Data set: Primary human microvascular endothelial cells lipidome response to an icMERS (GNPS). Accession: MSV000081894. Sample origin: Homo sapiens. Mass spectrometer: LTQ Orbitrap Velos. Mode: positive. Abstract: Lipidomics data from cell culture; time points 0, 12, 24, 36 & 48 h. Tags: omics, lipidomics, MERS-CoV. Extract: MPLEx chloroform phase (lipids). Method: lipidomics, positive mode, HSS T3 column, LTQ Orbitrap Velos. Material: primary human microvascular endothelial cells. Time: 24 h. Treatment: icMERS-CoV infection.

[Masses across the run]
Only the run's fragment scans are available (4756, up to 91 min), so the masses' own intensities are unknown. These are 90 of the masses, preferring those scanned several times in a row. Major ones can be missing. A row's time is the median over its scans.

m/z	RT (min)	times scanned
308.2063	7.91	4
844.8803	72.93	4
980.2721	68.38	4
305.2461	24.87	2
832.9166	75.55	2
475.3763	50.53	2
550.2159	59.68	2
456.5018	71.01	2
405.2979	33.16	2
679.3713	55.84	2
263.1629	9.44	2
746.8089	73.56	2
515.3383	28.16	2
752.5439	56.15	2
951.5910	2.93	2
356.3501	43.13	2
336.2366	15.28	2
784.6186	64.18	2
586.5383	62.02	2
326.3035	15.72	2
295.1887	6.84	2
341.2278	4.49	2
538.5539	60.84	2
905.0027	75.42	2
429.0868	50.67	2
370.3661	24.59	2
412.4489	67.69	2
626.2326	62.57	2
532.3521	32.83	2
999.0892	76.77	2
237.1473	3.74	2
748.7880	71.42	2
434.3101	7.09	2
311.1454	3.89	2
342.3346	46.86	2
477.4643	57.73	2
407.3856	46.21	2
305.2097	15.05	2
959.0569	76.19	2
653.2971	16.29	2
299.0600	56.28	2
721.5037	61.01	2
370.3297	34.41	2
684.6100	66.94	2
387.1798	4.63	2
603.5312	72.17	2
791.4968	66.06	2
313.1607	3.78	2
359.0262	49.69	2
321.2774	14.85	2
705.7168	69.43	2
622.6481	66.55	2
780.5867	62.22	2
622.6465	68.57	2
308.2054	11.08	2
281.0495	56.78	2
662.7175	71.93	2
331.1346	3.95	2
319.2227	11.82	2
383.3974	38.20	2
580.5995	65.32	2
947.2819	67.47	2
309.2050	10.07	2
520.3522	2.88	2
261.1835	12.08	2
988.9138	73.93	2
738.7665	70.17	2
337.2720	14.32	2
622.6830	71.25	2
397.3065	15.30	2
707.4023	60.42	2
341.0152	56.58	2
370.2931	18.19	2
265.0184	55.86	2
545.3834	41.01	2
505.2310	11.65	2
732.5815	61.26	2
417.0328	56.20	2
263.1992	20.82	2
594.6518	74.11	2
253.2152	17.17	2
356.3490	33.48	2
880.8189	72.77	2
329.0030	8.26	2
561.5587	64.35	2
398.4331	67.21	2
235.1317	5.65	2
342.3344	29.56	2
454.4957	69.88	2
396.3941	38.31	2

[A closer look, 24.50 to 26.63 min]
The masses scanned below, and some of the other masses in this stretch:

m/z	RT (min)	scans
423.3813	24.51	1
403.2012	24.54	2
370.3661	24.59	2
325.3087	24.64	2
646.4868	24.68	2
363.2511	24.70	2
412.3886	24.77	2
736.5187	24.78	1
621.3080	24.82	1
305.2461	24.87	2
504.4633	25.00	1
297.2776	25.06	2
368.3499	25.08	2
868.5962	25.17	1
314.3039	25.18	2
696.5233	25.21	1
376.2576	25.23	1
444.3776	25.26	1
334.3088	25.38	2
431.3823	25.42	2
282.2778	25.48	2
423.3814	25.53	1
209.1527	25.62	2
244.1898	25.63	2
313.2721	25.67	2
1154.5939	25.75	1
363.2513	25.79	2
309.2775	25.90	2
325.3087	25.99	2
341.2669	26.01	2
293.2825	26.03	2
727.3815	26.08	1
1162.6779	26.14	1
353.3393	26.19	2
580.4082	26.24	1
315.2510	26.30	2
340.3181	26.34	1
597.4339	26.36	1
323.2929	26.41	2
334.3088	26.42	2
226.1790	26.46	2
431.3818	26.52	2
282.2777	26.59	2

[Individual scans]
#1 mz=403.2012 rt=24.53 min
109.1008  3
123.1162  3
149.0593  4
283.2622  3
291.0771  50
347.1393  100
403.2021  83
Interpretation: Tentative composition C23H32O4P+.
Fragment ions:
  291.0771 = C15H16O4P+ loss of C8H16
  347.1393 = C19H24O4P+ loss of C4H8
  403.2021 = C23H32O4P+ (precursor)
Candidates for C23H31O4P [M+H]+, with the chance of each:
  Cc1cc2c(c(C(C)(C)C)c1)OP(=O)(O)Oc1c(cc(C)cc1C(C)(C)C)C2 (0.46)
  something else (0.54)

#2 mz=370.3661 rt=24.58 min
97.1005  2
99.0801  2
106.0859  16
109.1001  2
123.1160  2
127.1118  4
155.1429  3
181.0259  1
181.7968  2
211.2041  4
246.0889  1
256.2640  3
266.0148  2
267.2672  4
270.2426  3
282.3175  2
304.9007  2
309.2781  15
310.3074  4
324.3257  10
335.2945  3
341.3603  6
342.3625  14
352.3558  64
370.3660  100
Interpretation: The ion is C23H48NO2+.
Fragment ions:
  106.0859 = C4H12NO2+
  127.1118 = C8H15O+
  155.1429 = C10H19O+
  211.2041 = C14H27O+ loss of C9H21NO
  267.2672 = C18H35O+ loss of C5H13NO
  270.2426 = C16H32NO2+ loss of C7H16
  324.3257 = C21H42NO+ loss of C2H6O
  352.3558 = C23H46NO+ loss of H2O
  370.3660 = C23H48NO2+ (precursor)

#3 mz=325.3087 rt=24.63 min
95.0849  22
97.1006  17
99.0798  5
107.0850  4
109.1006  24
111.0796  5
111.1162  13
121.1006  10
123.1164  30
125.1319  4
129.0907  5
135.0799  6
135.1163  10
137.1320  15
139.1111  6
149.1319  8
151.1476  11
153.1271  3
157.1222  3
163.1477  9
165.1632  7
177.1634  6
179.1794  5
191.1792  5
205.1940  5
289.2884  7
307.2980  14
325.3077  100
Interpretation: Ion C21H41O2+, likely [M+H]+ of C21H40O2; structure open.
Fragment ions:
  95.0849 = C7H11+
  97.1006 = C7H13+
  99.0798 = C6H11O+
  107.0850 = C8H11+
  109.1006 = C8H13+
  111.0796 = C7H11O+
  111.1162 = C8H15+
  121.1006 = C9H13+
  123.1164 = C9H15+
  125.1319 = C9H17+
  129.0907 = C7H13O2+ loss of C14H28
  135.1163 = C10H15+
  137.1320 = C10H17+ loss of C11H24O2
  139.1111 = C9H15O+ loss of C12H26O
  149.1319 = C11H17+
  151.1476 = C11H19+ loss of C10H22O2
  153.1271 = C10H17O+ loss of C11H24O
  157.1222 = C9H17O2+ loss of C12H24
  163.1477 = C12H19+
  165.1632 = C12H21+ loss of C9H20O2
  177.1634 = C13H21+
  179.1794 = C13H23+ loss of C8H18O2
  289.2884 = C21H37+ loss of 2 H2O
  307.2980 = C21H39O+ loss of H2O
  325.3077 = C21H41O2+ (precursor)

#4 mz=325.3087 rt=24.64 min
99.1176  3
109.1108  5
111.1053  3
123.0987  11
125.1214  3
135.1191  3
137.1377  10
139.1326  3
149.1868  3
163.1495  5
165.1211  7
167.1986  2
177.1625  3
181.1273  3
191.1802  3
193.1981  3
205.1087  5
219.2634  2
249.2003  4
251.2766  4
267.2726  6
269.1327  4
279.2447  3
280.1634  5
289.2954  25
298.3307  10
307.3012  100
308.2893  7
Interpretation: The ion is C21H41O2+. This scan alone may not settle the call.

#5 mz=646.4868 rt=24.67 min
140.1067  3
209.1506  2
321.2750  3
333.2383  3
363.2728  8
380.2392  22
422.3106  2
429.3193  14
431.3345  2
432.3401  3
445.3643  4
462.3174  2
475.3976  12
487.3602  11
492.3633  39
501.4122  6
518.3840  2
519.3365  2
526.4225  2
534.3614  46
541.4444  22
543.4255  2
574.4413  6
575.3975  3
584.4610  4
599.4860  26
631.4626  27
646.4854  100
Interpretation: Tentative formulas, best first: C35H68NO9+ 0.53. If C35H68NO9+: peaks explained: 541.4444 C32H61O6+, 534.3614 C27H52NO9+, 526.4225 C34H56NO3+, 501.4122 C29H57O6+, 487.3602 C27H51O7+, 475.3976 C27H55O6+, 431.3345 C24H47O6+, 429.3193 C24H45O6+, 422.3106 C21H44NO7+, 363.2728 C19H39O6+.

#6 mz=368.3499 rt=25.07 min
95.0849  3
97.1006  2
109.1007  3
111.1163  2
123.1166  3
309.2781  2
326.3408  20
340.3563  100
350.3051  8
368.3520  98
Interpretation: Tentative composition C23H46NO2+.
Fragment ions:
  326.3408 = C21H44NO+ loss of C2H2O
  340.3563 = C22H46NO+ loss of CO
  368.3520 = C23H46NO2+ (precursor)

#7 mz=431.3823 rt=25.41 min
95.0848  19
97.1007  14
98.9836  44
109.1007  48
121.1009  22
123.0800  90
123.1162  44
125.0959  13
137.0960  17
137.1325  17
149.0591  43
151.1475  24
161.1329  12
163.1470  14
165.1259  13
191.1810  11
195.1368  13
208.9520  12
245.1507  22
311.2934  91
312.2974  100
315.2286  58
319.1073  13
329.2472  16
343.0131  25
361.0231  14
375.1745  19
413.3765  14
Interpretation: By mass alone: 163.1470 C12H19+, 151.1475 C11H19+, 137.1325 C10H17+, 137.0960 C9H13O+, 125.0959 C8H13O+, 123.1162 C9H15+, 123.0800 C8H11O+, 121.1009 C9H13+, 109.1007 C8H13+, 97.1007 C7H13+, 95.0848 C7H11+.

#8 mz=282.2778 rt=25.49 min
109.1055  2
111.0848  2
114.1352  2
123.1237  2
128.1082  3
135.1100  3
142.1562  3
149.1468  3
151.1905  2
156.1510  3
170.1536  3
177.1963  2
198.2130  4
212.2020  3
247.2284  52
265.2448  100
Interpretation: The ion is C18H36NO+. This scan alone may not settle the call. Much of the strong signal is not assigned to this ion.

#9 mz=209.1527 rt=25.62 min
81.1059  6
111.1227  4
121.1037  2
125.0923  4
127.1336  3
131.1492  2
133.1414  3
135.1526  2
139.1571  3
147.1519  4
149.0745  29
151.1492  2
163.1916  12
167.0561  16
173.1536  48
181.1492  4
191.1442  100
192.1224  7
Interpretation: Tentative composition C13H21O2+.

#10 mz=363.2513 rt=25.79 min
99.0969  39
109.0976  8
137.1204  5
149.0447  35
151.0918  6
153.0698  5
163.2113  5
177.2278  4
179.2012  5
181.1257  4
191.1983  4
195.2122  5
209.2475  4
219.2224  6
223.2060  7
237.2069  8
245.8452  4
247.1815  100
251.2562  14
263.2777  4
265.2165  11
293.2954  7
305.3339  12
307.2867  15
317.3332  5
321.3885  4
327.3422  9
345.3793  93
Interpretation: Tentative composition C22H35O4+. Much of the strong signal is not assigned to this ion.

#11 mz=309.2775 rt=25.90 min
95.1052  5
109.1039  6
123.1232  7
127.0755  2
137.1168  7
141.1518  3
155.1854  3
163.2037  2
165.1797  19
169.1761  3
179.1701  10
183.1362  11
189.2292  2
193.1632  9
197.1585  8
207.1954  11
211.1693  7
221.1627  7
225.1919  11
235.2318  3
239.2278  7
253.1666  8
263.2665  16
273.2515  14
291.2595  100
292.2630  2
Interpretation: Tentative composition C20H37O2+. Much of the strong signal is not assigned to this ion.

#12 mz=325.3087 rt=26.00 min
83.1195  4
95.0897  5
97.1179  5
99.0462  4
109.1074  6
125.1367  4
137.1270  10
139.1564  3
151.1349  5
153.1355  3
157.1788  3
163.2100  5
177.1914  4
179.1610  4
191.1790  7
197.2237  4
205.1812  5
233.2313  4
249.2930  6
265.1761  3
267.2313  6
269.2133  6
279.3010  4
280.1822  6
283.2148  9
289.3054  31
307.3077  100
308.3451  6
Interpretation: The ion is C21H41O2+. This scan alone may not settle the call. Much of the strong signal is not assigned to this ion.

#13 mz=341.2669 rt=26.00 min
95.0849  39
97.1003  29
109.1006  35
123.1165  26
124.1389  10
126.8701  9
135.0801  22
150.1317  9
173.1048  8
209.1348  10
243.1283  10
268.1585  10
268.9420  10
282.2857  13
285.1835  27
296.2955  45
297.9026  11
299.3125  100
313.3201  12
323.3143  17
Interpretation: Tentative composition C20H37O4+. Another ion of the same compound would help confirm this.

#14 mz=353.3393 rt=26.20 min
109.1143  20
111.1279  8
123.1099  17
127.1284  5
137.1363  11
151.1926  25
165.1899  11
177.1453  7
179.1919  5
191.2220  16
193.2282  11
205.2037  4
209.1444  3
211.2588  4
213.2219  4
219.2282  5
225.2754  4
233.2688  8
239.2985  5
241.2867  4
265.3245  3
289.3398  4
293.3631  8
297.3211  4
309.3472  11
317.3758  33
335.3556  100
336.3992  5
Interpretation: The ion is C23H45O2+. This scan alone may not settle the call. Much of the strong signal is not assigned to this ion.

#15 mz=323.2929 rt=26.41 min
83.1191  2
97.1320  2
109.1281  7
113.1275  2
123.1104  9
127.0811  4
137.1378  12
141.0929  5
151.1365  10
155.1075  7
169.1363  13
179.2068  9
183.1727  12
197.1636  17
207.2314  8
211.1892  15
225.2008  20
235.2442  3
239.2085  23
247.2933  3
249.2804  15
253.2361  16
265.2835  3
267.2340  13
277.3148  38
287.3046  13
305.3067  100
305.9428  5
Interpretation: The ion is C21H39O2+. This scan alone may not settle the call. Much of the strong signal is not assigned to this ion.

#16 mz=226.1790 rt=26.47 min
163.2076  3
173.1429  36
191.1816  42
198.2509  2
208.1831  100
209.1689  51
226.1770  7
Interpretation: The ion is C13H24NO2+. This scan alone may not settle the call. Much of the strong signal is not assigned to this ion.

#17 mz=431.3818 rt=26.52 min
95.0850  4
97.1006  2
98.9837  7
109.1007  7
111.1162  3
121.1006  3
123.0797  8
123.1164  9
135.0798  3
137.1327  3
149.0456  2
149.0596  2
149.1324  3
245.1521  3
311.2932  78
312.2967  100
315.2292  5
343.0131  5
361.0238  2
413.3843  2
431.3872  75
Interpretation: By mass alone: 123.1164 C9H15+, 123.0797 C8H11O+, 109.1007 C8H13+.

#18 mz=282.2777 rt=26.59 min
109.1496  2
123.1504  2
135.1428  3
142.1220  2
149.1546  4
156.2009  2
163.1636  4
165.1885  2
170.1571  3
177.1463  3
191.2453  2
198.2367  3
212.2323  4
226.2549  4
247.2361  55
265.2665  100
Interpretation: The ion is C18H36NO+. This scan alone may not settle the call. Much of the strong signal is not assigned to this ion.

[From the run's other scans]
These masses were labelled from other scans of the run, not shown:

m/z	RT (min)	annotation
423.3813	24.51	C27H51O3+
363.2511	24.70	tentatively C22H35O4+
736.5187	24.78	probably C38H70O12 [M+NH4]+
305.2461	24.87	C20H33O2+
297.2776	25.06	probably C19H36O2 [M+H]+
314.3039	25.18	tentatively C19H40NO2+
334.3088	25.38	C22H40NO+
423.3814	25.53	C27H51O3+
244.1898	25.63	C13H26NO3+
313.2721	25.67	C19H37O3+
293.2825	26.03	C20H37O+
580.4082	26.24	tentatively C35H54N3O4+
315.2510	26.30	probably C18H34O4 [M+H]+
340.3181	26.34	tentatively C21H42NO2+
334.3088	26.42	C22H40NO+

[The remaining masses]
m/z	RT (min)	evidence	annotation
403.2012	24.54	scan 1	tentatively C23H32O4P+
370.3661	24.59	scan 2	C23H48NO2+
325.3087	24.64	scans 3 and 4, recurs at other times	probably C21H40O2 [M+H]+ (perhaps background, or a peak's tail)
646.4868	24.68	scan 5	unknown
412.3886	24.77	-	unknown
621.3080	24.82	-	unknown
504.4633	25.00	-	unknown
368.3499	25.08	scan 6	tentatively C23H46NO2+
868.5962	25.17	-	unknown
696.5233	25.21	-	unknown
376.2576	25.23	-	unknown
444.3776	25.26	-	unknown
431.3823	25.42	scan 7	unknown
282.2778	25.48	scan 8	probably C18H36NO+ (the spectrum may be mixed)
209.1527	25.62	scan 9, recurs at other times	tentatively C13H21O2+ (perhaps background, or a peak's tail)
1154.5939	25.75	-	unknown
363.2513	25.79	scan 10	tentatively C22H35O4+ (the spectrum may be mixed)
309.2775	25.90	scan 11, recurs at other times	tentatively C20H37O2+ (the spectrum may be mixed) (perhaps background, or a peak's tail)
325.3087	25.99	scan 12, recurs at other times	probably C21H41O2+ (the spectrum may be mixed) (perhaps background, or a peak's tail)
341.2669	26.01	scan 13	tentatively C20H37O4+
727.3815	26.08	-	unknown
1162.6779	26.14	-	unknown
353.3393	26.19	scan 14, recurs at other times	probably C23H45O2+ (the spectrum may be mixed) (perhaps background, or a peak's tail)
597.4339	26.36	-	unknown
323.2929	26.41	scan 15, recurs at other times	probably C21H39O2+ (the spectrum may be mixed) (perhaps background, or a peak's tail)
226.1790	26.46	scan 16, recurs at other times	probably C13H24NO2+ (the spectrum may be mixed) (perhaps background, or a peak's tail)
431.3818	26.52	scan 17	unknown
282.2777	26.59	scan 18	probably C18H36NO+ (the spectrum may be mixed)